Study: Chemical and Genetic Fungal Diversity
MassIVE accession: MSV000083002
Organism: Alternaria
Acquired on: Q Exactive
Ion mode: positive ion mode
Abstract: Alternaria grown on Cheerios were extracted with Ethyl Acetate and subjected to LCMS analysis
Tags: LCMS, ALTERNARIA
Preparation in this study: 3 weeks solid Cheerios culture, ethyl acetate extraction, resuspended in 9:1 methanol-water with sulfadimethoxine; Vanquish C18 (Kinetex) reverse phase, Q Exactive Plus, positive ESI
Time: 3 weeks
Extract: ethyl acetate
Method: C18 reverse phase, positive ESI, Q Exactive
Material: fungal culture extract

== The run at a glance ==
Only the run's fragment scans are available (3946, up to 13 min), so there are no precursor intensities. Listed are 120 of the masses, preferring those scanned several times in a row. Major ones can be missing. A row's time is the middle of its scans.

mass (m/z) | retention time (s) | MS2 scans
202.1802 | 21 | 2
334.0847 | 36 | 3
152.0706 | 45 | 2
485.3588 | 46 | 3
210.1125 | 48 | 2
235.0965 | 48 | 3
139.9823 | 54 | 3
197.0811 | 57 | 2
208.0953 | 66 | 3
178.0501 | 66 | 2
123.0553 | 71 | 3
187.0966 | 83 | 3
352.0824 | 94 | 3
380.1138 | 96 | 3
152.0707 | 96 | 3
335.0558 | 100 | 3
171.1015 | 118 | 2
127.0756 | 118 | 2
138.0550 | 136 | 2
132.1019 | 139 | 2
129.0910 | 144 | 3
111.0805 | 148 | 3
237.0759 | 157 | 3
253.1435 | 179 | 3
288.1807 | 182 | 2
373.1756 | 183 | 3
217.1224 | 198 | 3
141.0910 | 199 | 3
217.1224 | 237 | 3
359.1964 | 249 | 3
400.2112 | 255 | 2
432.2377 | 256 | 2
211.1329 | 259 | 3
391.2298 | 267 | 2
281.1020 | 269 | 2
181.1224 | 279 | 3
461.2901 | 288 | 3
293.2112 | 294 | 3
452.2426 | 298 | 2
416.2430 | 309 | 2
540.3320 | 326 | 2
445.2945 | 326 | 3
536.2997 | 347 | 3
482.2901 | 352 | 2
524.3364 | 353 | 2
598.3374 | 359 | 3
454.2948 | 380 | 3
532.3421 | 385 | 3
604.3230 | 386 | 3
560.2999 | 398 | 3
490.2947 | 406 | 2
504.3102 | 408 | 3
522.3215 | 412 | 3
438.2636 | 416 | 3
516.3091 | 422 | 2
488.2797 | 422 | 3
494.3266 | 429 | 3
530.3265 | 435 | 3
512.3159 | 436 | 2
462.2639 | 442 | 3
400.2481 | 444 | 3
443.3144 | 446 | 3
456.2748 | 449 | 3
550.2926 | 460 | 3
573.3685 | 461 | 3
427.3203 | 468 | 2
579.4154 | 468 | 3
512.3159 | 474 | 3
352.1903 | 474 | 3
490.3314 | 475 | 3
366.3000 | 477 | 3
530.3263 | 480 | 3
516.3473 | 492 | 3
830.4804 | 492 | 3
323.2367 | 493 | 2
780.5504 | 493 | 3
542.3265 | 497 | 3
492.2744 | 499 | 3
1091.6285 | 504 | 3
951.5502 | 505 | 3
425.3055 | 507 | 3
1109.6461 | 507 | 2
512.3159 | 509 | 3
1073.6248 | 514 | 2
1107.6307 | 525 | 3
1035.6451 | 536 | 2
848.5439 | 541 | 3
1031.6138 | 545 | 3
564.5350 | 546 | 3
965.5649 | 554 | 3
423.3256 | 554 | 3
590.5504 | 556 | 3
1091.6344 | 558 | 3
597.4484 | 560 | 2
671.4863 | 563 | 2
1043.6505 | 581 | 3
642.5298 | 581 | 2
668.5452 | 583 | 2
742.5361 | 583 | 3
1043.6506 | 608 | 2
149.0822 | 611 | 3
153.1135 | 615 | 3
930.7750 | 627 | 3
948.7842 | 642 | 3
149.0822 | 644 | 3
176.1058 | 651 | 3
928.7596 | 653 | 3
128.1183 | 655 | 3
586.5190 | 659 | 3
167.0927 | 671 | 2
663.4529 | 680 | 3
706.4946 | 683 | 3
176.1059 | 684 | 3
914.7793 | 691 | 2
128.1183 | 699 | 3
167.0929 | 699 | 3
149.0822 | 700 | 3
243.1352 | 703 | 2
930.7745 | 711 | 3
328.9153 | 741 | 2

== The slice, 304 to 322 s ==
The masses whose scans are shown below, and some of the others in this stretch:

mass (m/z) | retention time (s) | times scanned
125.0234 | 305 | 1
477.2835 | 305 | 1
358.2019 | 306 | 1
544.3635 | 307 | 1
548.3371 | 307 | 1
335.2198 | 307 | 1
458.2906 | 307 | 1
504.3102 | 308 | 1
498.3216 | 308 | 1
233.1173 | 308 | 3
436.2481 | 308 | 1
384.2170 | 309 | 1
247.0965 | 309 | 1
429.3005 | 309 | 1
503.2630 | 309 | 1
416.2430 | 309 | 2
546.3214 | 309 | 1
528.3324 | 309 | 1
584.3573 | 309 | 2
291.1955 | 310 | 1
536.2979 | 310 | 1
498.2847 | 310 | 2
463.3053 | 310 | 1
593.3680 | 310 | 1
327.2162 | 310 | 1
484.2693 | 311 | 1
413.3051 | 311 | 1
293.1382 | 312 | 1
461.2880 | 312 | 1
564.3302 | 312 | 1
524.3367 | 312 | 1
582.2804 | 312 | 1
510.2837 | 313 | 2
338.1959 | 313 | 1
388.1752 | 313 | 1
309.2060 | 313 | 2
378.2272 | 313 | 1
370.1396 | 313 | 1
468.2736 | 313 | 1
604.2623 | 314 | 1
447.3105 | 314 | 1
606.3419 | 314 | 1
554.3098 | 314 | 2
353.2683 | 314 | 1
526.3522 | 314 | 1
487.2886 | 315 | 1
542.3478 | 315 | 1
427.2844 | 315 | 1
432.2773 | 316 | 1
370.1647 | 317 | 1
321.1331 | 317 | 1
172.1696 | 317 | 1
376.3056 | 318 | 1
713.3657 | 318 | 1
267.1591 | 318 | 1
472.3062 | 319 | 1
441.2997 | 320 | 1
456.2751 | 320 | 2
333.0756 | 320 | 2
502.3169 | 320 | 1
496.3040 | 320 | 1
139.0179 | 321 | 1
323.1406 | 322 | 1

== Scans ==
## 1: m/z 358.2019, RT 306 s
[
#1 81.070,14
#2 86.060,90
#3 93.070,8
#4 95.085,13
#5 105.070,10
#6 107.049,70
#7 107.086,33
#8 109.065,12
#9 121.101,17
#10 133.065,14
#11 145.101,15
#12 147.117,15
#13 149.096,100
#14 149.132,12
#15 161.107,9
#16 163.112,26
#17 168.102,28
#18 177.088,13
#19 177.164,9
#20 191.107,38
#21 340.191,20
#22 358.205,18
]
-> Best ion formula, uncertain: C21H28NO4+.
Fragment ions: 81.070 = C6H9+; 86.060 = C4H8NO+; 93.070 = C7H9+; 95.085 = C7H11+; 105.070 = C8H9+; 107.049 = C7H7O+; 107.086 = C8H11+; 109.065 = C7H9O+; 133.065 = C9H9O+; 145.101 = C11H13+; 149.096 = C10H13O+; 149.132 = C11H17+; 163.112 = C11H15O+; 168.102 = C9H14NO2+; 177.164 = C13H21+; 191.107 = C12H15O2+; 340.191 = C21H26NO3+; 358.205 = C21H28NO4+ precursor

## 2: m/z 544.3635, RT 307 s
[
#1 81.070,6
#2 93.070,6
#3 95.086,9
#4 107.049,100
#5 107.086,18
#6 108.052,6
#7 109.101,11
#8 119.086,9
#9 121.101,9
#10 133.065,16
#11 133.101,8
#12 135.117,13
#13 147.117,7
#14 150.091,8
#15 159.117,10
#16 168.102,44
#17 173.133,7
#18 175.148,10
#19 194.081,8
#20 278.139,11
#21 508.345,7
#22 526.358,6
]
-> Best ion formula, uncertain: C32H50NO6+.
Fragment ions: 81.070 = C6H9+; 93.070 = C7H9+; 95.086 = C7H11+; 107.049 = C7H7O+; 107.086 = C8H11+; 109.101 = C8H13+; 119.086 = C9H11+; 133.065 = C9H9O+; 150.091 = C9H12NO+; 159.117 = C12H15+; 168.102 = C9H14NO2+; 173.133 = C13H17+; 175.148 = C13H19+; 194.081 = C10H12NO3+; 278.139 = C15H20NO4+

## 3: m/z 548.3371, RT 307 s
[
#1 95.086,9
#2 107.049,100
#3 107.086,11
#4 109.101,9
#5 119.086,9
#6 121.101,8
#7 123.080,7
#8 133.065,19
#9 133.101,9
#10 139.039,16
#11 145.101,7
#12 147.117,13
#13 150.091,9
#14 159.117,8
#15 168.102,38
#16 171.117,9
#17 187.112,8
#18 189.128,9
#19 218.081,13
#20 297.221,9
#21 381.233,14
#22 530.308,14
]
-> Candidate ion formulas, none certain: C34H46NO5+ 0.71. If C34H46NO5+: assigned product ions: 297.221 C21H29O+, 218.081 C12H12NO3+, 189.128 C13H17O+, 187.112 C13H15O+, 171.117 C13H15+, 168.102 C9H14NO2+, 159.117 C12H15+, 150.091 C9H12NO+, 145.101 C11H13+, 139.039 C7H7O3+, 133.065 C9H9O+, 123.080 C8H11O+, 119.086 C9H11+, 109.101 C8H13+, 107.086 C8H11+, 107.049 C7H7O+, 95.086 C7H11+.

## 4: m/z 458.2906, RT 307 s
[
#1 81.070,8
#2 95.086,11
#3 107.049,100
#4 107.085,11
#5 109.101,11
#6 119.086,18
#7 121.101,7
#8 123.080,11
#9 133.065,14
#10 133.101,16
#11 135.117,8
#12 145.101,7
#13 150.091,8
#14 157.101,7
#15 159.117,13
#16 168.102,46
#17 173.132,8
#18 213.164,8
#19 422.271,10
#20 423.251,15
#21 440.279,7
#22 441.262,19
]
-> Composition C27H40NO5+; not identified further.
Fragment ions: 81.070 = C6H9+; 95.086 = C7H11+; 107.049 = C7H7O+; 107.085 = C8H11+; 109.101 = C8H13+; 119.086 = C9H11+; 123.080 = C8H11O+; 133.065 = C9H9O+; 145.101 = C11H13+; 150.091 = C9H12NO+; 157.101 = C12H13+; 159.117 = C12H15+; 168.102 = C9H14NO2+; 173.132 = C13H17+; 213.164 = C16H21+; 440.279 = C27H38NO4+

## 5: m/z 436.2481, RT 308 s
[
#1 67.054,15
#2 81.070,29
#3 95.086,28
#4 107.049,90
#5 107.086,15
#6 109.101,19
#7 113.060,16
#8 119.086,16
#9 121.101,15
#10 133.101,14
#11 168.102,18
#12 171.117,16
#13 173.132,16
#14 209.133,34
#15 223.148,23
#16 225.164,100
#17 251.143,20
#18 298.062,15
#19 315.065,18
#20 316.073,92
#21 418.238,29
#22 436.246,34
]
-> Best ion formula, uncertain: C27H34NO4+.
Fragment ions: 67.054 = C5H7+; 81.070 = C6H9+; 95.086 = C7H11+; 107.049 = C7H7O+; 107.086 = C8H11+; 109.101 = C8H13+; 113.060 = C6H9O2+; 119.086 = C9H11+; 168.102 = C9H14NO2+; 171.117 = C13H15+; 173.132 = C13H17+; 209.133 = C16H17+; 223.148 = C17H19+; 225.164 = C17H21+; 251.143 = C18H19O+; 418.238 = C27H32NO3+; 436.246 = C27H34NO4+ precursor

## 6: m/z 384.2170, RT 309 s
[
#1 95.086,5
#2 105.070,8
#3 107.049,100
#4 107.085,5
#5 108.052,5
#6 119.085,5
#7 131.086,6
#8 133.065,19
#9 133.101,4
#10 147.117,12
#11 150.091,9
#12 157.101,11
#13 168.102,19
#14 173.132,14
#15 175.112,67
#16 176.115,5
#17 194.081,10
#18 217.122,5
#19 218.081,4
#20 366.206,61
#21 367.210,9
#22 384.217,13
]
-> Composition C23H30NO4+; not identified further.
Fragment ions: 95.086 = C7H11+; 105.070 = C8H9+; 107.049 = C7H7O+; 107.085 = C8H11+; 119.085 = C9H11+; 131.086 = C10H11+; 133.065 = C9H9O+; 150.091 = C9H12NO+; 157.101 = C12H13+; 168.102 = C9H14NO2+; 173.132 = C13H17+; 175.112 = C12H15O+; 194.081 = C10H12NO3+; 217.122 = C14H17O2+; 366.206 = C23H28NO3+; 384.217 = C23H30NO4+ precursor

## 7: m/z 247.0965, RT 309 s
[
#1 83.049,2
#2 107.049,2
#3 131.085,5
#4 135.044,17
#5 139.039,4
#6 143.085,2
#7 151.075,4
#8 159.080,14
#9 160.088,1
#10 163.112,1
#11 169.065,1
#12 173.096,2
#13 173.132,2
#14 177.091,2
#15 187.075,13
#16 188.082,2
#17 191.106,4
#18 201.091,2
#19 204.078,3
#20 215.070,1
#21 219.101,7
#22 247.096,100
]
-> Composition C14H15O4+; not identified further.
Fragment ions: 83.049 = C5H7O+; 107.049 = C7H7O+; 131.085 = C10H11+; 135.044 = C8H7O2+; 139.039 = C7H7O3+; 143.085 = C11H11+; 151.075 = C9H11O2+; 159.080 = C11H11O+; 163.112 = C11H15O+; 169.065 = C12H9O+; 173.096 = C12H13O+; 177.091 = C11H13O2+; 187.075 = C12H11O2+; 188.082 = C12H12O2+•; 191.106 = C12H15O2+; 201.091 = C13H13O2+; 204.078 = C12H12O3+•; 215.070 = C13H11O3+; 219.101 = C13H15O3+; 247.096 = C14H15O4+ precursor

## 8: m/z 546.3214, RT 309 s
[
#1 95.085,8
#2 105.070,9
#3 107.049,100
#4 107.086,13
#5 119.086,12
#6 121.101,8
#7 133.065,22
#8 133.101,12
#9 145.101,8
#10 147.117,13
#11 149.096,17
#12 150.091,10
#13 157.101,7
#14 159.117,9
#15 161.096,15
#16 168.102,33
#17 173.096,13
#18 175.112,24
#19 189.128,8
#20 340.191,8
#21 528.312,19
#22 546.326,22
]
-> Best ion formula, uncertain: C34H44NO5+.
Fragment ions: 95.085 = C7H11+; 105.070 = C8H9+; 107.049 = C7H7O+; 107.086 = C8H11+; 119.086 = C9H11+; 133.065 = C9H9O+; 145.101 = C11H13+; 149.096 = C10H13O+; 150.091 = C9H12NO+; 157.101 = C12H13+; 159.117 = C12H15+; 161.096 = C11H13O+; 168.102 = C9H14NO2+; 173.096 = C12H13O+; 175.112 = C12H15O+; 189.128 = C13H17O+; 340.191 = C21H26NO3+; 528.312 = C34H42NO4+; 546.326 = C34H44NO5+ precursor

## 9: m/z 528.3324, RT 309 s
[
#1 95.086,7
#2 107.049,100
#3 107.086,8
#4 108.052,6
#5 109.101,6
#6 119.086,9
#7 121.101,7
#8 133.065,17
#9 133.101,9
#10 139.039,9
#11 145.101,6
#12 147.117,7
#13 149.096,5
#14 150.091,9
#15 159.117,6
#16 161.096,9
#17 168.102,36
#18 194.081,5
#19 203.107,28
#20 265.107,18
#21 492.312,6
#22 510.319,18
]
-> Best ion formula, uncertain: C31H46NO6+.
Fragment ions: 95.086 = C7H11+; 107.049 = C7H7O+; 107.086 = C8H11+; 109.101 = C8H13+; 119.086 = C9H11+; 133.065 = C9H9O+; 139.039 = C7H7O3+; 145.101 = C11H13+; 149.096 = C10H13O+; 150.091 = C9H12NO+; 159.117 = C12H15+; 161.096 = C11H13O+; 168.102 = C9H14NO2+; 194.081 = C10H12NO3+; 203.107 = C13H15O2+; 265.107 = C14H17O5+; 492.312 = C31H42NO4+

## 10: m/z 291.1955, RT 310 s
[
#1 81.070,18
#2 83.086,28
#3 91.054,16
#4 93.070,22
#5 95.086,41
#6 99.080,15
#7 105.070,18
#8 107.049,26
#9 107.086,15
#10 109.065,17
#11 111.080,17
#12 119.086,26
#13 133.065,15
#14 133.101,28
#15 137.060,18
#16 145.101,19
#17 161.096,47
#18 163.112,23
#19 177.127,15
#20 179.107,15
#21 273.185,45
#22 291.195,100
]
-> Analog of FA 18:4; mass difference +13.9793, +O -H2. Formula C18H26O3, [M+H]+. The formula is firmer than the structure.
Fragment ions: 81.070 = C6H9+; 83.086 = C6H11+; 91.054 = C7H7+; 93.070 = C7H9+; 95.086 = C7H11+; 99.080 = C6H11O+; 105.070 = C8H9+; 107.049 = C7H7O+; 107.086 = C8H11+; 109.065 = C7H9O+; 111.080 = C7H11O+; 119.086 = C9H11+; 133.065 = C9H9O+; 137.060 = C8H9O2+; 145.101 = C11H13+; 161.096 = C11H13O+; 163.112 = C11H15O+; 177.127 = C12H17O+; 179.107 = C11H15O2+; 273.185 = C18H25O2+; 291.195 = C18H27O3+ precursor

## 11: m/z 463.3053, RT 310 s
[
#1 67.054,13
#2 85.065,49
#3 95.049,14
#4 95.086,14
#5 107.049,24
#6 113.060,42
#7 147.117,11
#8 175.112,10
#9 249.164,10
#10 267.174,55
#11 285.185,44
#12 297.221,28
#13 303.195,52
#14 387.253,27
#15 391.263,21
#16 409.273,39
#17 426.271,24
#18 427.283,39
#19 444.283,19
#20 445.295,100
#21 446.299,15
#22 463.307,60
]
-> Best ion formula, uncertain: C27H43O6+.
Fragment ions: 67.054 = C5H7+; 85.065 = C5H9O+; 95.049 = C6H7O+; 95.086 = C7H11+; 107.049 = C7H7O+; 113.060 = C6H9O2+; 175.112 = C12H15O+; 249.164 = C19H21+; 285.185 = C19H25O2+; 297.221 = C21H29O+; 303.195 = C19H27O3+; 387.253 = C24H35O4+; 391.263 = C27H35O2+; 409.273 = C27H37O3+; 427.283 = C27H39O4+; 445.295 = C27H41O5+; 463.307 = C27H43O6+ precursor

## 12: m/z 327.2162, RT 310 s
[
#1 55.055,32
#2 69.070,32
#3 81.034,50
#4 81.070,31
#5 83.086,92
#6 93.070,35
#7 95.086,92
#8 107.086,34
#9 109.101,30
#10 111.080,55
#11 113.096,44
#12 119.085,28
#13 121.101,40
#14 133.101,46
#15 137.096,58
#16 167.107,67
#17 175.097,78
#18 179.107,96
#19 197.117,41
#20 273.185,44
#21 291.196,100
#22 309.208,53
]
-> Composition C18H31O5+; not identified further.
Fragment ions: 55.055 = C4H7+; 69.070 = C5H9+; 81.034 = C5H5O+; 81.070 = C6H9+; 83.086 = C6H11+; 93.070 = C7H9+; 95.086 = C7H11+; 107.086 = C8H11+; 109.101 = C8H13+; 111.080 = C7H11O+; 113.096 = C7H13O+; 119.085 = C9H11+; 137.096 = C9H13O+; 167.107 = C10H15O2+; 175.097 = C8H15O4+; 179.107 = C11H15O2+; 197.117 = C11H17O3+; 273.185 = C18H25O2+; 291.196 = C18H27O3+

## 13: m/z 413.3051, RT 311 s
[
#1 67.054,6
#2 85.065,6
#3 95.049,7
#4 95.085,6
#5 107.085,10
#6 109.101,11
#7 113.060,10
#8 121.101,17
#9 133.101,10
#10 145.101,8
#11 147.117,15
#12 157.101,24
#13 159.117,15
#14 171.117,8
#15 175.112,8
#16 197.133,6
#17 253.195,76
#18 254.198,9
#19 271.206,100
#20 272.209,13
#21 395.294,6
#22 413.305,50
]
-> Composition C27H41O3+; not identified further. Class: Steroids and steroid derivatives.
Fragment ions: 67.054 = C5H7+; 85.065 = C5H9O+; 95.049 = C6H7O+; 95.085 = C7H11+; 107.085 = C8H11+; 109.101 = C8H13+; 113.060 = C6H9O2+; 145.101 = C11H13+; 157.101 = C12H13+; 159.117 = C12H15+; 171.117 = C13H15+; 175.112 = C12H15O+; 197.133 = C15H17+; 253.195 = C19H25+; 271.206 = C19H27O+; 395.294 = C27H39O2+; 413.305 = C27H41O3+ precursor

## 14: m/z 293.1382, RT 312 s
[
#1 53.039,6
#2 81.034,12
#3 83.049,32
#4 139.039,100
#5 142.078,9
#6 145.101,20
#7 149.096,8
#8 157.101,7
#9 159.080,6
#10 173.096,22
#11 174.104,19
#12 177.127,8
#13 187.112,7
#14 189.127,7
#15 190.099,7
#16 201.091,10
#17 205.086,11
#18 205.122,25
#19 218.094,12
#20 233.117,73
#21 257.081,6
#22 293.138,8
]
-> Composition C16H21O5+; not identified further.
Fragment ions: 53.039 = C4H5+; 81.034 = C5H5O+; 83.049 = C5H7O+; 139.039 = C7H7O3+; 145.101 = C11H13+; 149.096 = C10H13O+; 157.101 = C12H13+; 159.080 = C11H11O+; 173.096 = C12H13O+; 174.104 = C12H14O+•; 177.127 = C12H17O+; 187.112 = C13H15O+; 189.127 = C13H17O+; 201.091 = C13H13O2+; 205.086 = C12H13O3+; 205.122 = C13H17O2+; 218.094 = C13H14O3+•; 233.117 = C14H17O3+; 293.138 = C16H21O5+ precursor

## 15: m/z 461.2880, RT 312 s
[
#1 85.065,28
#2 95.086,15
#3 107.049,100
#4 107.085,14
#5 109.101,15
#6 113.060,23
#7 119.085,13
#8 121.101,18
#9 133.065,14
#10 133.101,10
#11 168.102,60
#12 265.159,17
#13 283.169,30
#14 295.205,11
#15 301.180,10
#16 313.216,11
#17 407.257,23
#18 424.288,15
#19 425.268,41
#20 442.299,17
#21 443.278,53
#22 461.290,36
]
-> Composition C27H41O6+; not identified further.
Fragment ions: 85.065 = C5H9O+; 95.086 = C7H11+; 107.049 = C7H7O+; 107.085 = C8H11+; 109.101 = C8H13+; 113.060 = C6H9O2+; 119.085 = C9H11+; 133.065 = C9H9O+; 283.169 = C19H23O2+; 295.205 = C21H27O+; 301.180 = C19H25O3+; 313.216 = C21H29O2+; 407.257 = C27H35O3+; 425.268 = C27H37O4+; 443.278 = C27H39O5+; 461.290 = C27H41O6+ precursor

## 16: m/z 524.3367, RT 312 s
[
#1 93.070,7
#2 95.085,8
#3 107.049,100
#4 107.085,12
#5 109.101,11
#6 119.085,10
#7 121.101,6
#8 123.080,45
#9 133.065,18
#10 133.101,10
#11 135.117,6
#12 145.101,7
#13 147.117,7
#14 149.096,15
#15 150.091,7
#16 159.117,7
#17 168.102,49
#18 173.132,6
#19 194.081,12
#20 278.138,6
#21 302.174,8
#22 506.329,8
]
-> Composition C32H46NO5+; not identified further.
Fragment ions: 93.070 = C7H9+; 95.085 = C7H11+; 107.049 = C7H7O+; 107.085 = C8H11+; 109.101 = C8H13+; 119.085 = C9H11+; 123.080 = C8H11O+; 133.065 = C9H9O+; 145.101 = C11H13+; 149.096 = C10H13O+; 150.091 = C9H12NO+; 159.117 = C12H15+; 168.102 = C9H14NO2+; 173.132 = C13H17+; 194.081 = C10H12NO3+; 278.138 = C15H20NO4+; 302.174 = C18H24NO3+

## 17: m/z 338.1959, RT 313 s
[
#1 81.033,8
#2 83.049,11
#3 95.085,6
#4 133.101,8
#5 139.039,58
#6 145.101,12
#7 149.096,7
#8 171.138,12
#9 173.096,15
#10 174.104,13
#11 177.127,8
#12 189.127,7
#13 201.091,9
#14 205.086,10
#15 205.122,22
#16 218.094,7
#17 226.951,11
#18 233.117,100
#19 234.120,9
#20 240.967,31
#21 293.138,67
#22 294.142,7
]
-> Composition C18H28NO5+; not identified further.
Fragment ions: 81.033 = C5H5O+; 83.049 = C5H7O+; 95.085 = C7H11+; 139.039 = C7H7O3+; 145.101 = C11H13+; 149.096 = C10H13O+; 171.138 = C10H19O2+; 173.096 = C12H13O+; 174.104 = C12H14O+•; 177.127 = C12H17O+; 189.127 = C13H17O+; 205.086 = C12H13O3+; 205.122 = C13H17O2+; 233.117 = C14H17O3+; 293.138 = C16H21O5+

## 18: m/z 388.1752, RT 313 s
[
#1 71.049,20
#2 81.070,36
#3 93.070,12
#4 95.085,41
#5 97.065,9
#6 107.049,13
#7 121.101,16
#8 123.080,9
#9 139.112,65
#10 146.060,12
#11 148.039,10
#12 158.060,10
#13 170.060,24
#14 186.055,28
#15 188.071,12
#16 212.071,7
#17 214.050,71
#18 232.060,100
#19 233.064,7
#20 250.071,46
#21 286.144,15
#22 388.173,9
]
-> Composition C21H26NO6+; not identified further.
Fragment ions: 71.049 = C4H7O+; 81.070 = C6H9+; 93.070 = C7H9+; 95.085 = C7H11+; 97.065 = C6H9O+; 107.049 = C7H7O+; 123.080 = C8H11O+; 139.112 = C9H15O+; 146.060 = C9H8NO+; 148.039 = C8H6NO2+; 158.060 = C10H8NO+; 170.060 = C11H8NO+; 186.055 = C11H8NO2+; 188.071 = C11H10NO2+; 212.071 = C13H10NO2+; 214.050 = C12H8NO3+; 232.060 = C12H10NO4+; 250.071 = C12H12NO5+; 286.144 = C17H20NO3+; 388.173 = C21H26NO6+ precursor

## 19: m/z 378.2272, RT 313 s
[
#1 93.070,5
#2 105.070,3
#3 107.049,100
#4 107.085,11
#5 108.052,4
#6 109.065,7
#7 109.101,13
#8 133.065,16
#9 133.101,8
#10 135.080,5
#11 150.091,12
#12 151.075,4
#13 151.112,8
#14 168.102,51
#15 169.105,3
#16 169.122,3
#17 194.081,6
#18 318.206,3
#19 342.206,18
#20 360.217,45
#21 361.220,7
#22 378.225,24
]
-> Composition C21H32NO5+; not identified further. Class: Benzene and substituted derivatives.
Fragment ions: 93.070 = C7H9+; 107.049 = C7H7O+; 107.085 = C8H11+; 109.065 = C7H9O+; 109.101 = C8H13+; 133.065 = C9H9O+; 135.080 = C9H11O+; 150.091 = C9H12NO+; 151.112 = C10H15O+; 168.102 = C9H14NO2+; 194.081 = C10H12NO3+; 342.206 = C21H28NO3+; 360.217 = C21H30NO4+; 378.225 = C21H32NO5+ precursor

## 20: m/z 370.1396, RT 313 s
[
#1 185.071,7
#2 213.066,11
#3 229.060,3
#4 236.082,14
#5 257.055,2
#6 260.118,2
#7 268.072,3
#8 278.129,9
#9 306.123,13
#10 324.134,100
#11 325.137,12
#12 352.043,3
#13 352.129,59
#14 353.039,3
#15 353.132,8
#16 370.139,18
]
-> Likely formula C19H19N3O5 ([M+H]+, ion C19H20N3O5+).
Fragment ions: 185.071 = C11H9N2O+; 213.066 = C12H9N2O2+; 236.082 = C14H10N3O+; 278.129 = C17H16N3O+; 306.123 = C18H16N3O2+; 324.134 = C18H18N3O3+; 352.129 = C19H18N3O4+; 370.139 = C19H20N3O5+ precursor

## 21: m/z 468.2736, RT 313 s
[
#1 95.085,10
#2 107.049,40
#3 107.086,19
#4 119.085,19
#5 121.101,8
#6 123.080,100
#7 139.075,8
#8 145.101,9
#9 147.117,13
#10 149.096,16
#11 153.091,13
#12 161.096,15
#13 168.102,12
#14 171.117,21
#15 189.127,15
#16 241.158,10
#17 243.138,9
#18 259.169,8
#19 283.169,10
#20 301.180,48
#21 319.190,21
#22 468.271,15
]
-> Best ion formula, uncertain: C28H38NO5+.
Fragment ions: 95.085 = C7H11+; 107.049 = C7H7O+; 107.086 = C8H11+; 119.085 = C9H11+; 123.080 = C8H11O+; 139.075 = C8H11O2+; 145.101 = C11H13+; 149.096 = C10H13O+; 153.091 = C9H13O2+; 161.096 = C11H13O+; 168.102 = C9H14NO2+; 171.117 = C13H15+; 189.127 = C13H17O+; 241.158 = C17H21O+; 243.138 = C16H19O2+; 259.169 = C17H23O2+; 283.169 = C19H23O2+; 301.180 = C19H25O3+; 319.190 = C19H27O4+; 468.271 = C28H38NO5+ precursor

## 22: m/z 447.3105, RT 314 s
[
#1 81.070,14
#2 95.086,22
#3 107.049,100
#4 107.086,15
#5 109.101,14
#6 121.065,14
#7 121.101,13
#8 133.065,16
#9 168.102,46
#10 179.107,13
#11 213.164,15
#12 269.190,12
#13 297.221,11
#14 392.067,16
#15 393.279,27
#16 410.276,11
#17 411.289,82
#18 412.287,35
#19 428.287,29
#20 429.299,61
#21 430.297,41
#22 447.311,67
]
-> Composition C27H43O5+; not identified further.
Fragment ions: 81.070 = C6H9+; 95.086 = C7H11+; 107.049 = C7H7O+; 107.086 = C8H11+; 109.101 = C8H13+; 121.065 = C8H9O+; 133.065 = C9H9O+; 179.107 = C11H15O2+; 213.164 = C16H21+; 269.190 = C19H25O+; 297.221 = C21H29O+; 393.279 = C27H37O2+; 411.289 = C27H39O3+; 429.299 = C27H41O4+; 447.311 = C27H43O5+ precursor

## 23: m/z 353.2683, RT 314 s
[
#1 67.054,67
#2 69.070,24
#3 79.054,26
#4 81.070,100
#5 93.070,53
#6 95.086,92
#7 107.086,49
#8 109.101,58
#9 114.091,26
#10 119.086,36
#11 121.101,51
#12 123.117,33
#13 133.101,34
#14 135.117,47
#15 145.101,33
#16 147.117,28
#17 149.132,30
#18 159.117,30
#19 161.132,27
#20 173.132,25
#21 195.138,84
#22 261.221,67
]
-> Lipid MG 18:3 (C21H36O4, [M+H]+); chains and positions are not fixed.
Fragment ions: 67.054 = C5H7+; 69.070 = C5H9+; 79.054 = C6H7+; 81.070 = C6H9+; 93.070 = C7H9+; 95.086 = C7H11+; 107.086 = C8H11+; 109.101 = C8H13+; 119.086 = C9H11+; 123.117 = C9H15+; 145.101 = C11H13+; 149.132 = C11H17+; 159.117 = C12H15+; 161.132 = C12H17+; 173.132 = C13H17+; 195.138 = C12H19O2+; 261.221 = C18H29O+

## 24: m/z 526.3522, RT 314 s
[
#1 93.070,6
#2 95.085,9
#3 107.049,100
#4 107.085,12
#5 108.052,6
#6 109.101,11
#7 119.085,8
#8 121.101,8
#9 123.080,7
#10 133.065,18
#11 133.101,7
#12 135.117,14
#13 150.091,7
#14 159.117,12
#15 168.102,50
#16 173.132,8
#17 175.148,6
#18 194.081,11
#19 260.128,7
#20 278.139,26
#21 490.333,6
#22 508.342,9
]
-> Composition C32H48NO5+; not identified further.
Fragment ions: 93.070 = C7H9+; 95.085 = C7H11+; 107.049 = C7H7O+; 107.085 = C8H11+; 109.101 = C8H13+; 119.085 = C9H11+; 123.080 = C8H11O+; 133.065 = C9H9O+; 150.091 = C9H12NO+; 159.117 = C12H15+; 168.102 = C9H14NO2+; 173.132 = C13H17+; 175.148 = C13H19+; 194.081 = C10H12NO3+; 260.128 = C15H18NO3+; 278.139 = C15H20NO4+; 490.333 = C32H44NO3+; 508.342 = C32H46NO4+

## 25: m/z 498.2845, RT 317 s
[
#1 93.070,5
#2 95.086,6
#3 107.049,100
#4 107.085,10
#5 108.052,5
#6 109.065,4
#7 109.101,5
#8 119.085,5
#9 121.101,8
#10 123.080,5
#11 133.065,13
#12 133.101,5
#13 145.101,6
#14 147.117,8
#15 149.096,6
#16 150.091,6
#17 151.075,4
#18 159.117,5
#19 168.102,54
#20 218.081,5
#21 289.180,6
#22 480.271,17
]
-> Best ion formula, uncertain: C29H40NO6+.
Fragment ions: 93.070 = C7H9+; 95.086 = C7H11+; 107.049 = C7H7O+; 107.085 = C8H11+; 109.065 = C7H9O+; 109.101 = C8H13+; 119.085 = C9H11+; 123.080 = C8H11O+; 133.065 = C9H9O+; 145.101 = C11H13+; 149.096 = C10H13O+; 150.091 = C9H12NO+; 151.075 = C9H11O2+; 159.117 = C12H15+; 168.102 = C9H14NO2+; 218.081 = C12H12NO3+; 289.180 = C18H25O3+

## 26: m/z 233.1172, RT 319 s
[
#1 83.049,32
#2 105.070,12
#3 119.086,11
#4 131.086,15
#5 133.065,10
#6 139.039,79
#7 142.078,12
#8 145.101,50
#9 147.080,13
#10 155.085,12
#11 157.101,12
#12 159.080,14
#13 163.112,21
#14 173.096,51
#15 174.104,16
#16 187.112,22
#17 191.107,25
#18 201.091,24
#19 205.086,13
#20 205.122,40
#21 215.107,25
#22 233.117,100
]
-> Composition C14H17O3+; not identified further.
Fragment ions: 83.049 = C5H7O+; 105.070 = C8H9+; 119.086 = C9H11+; 131.086 = C10H11+; 133.065 = C9H9O+; 139.039 = C7H7O3+; 142.078 = C11H10+•; 145.101 = C11H13+; 147.080 = C10H11O+; 155.085 = C12H11+; 157.101 = C12H13+; 159.080 = C11H11O+; 163.112 = C11H15O+; 173.096 = C12H13O+; 174.104 = C12H14O+•; 187.112 = C13H15O+; 191.107 = C12H15O2+; 201.091 = C13H13O2+; 205.086 = C12H13O3+; 205.122 = C13H17O2+; 215.107 = C14H15O2+; 233.117 = C14H17O3+ precursor

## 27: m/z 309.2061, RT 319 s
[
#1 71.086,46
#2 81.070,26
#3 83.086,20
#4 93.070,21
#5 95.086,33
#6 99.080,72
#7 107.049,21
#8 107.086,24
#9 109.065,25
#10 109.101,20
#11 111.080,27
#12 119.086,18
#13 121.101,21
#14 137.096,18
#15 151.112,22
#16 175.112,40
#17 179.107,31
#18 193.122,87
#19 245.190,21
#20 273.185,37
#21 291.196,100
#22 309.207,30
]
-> Tentatively the lipid FA 18:4;O2 (C18H28O4, [M+H]+).
Fragment ions: 71.086 = C5H11+; 81.070 = C6H9+; 83.086 = C6H11+; 93.070 = C7H9+; 95.086 = C7H11+; 99.080 = C6H11O+; 107.049 = C7H7O+; 107.086 = C8H11+; 109.065 = C7H9O+; 109.101 = C8H13+; 111.080 = C7H11O+; 119.086 = C9H11+; 137.096 = C9H13O+; 151.112 = C10H15O+; 175.112 = C12H15O+; 179.107 = C11H15O2+; 193.122 = C12H17O2+; 245.190 = C17H25O+; 273.185 = C18H25O2+; 291.196 = C18H27O3+; 309.207 = C18H29O4+ precursor

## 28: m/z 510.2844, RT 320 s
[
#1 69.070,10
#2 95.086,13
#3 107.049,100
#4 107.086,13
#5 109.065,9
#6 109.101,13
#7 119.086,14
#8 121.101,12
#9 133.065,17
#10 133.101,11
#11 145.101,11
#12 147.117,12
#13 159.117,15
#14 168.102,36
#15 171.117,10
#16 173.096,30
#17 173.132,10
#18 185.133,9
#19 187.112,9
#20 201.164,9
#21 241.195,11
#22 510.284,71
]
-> Best ion formula, uncertain: C30H40NO6+.
Fragment ions: 69.070 = C5H9+; 95.086 = C7H11+; 107.049 = C7H7O+; 107.086 = C8H11+; 109.065 = C7H9O+; 109.101 = C8H13+; 119.086 = C9H11+; 133.065 = C9H9O+; 145.101 = C11H13+; 159.117 = C12H15+; 168.102 = C9H14NO2+; 171.117 = C13H15+; 173.096 = C12H13O+; 173.132 = C13H17+; 185.133 = C14H17+; 187.112 = C13H15O+; 201.164 = C15H21+; 241.195 = C18H25+; 510.284 = C30H40NO6+ precursor

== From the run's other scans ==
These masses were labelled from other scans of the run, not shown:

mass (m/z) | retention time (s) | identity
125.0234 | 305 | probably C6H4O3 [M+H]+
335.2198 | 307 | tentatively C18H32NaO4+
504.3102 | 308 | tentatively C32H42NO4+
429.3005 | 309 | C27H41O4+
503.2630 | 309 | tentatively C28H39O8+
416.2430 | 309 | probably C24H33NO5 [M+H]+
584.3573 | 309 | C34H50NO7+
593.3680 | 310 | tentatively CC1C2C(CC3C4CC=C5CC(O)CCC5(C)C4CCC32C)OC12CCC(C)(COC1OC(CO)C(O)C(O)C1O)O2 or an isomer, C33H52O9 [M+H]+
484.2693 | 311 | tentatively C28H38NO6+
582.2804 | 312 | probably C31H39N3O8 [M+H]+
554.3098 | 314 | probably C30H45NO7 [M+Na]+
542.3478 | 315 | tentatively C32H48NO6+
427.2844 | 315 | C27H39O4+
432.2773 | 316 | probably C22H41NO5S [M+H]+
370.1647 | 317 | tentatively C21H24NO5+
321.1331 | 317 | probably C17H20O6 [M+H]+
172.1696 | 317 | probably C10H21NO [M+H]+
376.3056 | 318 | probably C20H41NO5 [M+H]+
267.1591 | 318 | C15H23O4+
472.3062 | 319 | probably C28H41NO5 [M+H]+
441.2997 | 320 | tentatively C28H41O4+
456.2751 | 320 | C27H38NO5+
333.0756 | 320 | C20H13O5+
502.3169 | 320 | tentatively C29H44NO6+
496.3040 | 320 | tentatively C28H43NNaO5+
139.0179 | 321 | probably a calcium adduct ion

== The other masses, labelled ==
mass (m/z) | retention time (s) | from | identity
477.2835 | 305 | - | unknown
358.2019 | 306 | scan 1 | tentatively C21H28NO4+
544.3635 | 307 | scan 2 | tentatively C32H50NO6+
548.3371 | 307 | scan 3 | unknown
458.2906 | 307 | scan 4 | C27H40NO5+
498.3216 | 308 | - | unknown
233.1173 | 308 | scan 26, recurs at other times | C14H17O3+ (perhaps background, or a peak's tail)
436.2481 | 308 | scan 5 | tentatively C27H34NO4+
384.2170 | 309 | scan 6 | C23H30NO4+
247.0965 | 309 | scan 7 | C14H15O4+
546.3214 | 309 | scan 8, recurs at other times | tentatively C34H44NO5+ (perhaps background, or a peak's tail)
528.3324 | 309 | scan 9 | tentatively C31H46NO6+
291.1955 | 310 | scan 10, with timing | probably [M+H-H2O]+ of the molecule that gives 309.2060 (tentatively FA 18:4;O2)
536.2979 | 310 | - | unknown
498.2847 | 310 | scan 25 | tentatively C29H40NO6+
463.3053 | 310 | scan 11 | tentatively C27H43O6+
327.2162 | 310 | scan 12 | C18H31O5+
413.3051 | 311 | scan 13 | C27H41O3+
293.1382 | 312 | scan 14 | C16H21O5+
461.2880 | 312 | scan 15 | C27H41O6+
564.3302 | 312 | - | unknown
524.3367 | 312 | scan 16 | C32H46NO5+
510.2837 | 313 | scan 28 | tentatively C30H40NO6+
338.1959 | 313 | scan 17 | C18H28NO5+
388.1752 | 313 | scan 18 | C21H26NO6+
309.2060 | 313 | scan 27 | tentatively FA 18:4;O2, C18H28O4 [M+H]+
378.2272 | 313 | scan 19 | C21H32NO5+
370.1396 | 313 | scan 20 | probably C19H19N3O5 [M+H]+
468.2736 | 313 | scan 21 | tentatively C28H38NO5+
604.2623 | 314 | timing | probably [M+Na]+ of the molecule that gives 582.2804 (C31H39N3O8)
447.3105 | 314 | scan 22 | C27H43O5+
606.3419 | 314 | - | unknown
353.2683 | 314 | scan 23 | MG 18:3, C21H36O4 [M+H]+
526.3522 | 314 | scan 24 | C32H48NO5+
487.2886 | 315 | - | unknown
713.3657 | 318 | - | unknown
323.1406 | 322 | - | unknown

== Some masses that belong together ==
- At 312 s, 2 masses probably come from one molecule, C31H39N3O8: 582.2804 [M+H]+ and 604.2623 [M+Na]+.
- At 313 s, 2 masses probably come from one molecule, tentatively FA 18:4;O2 (C18H28O4): 309.2060 [M+H]+ and 291.1955 [M+H-H2O]+.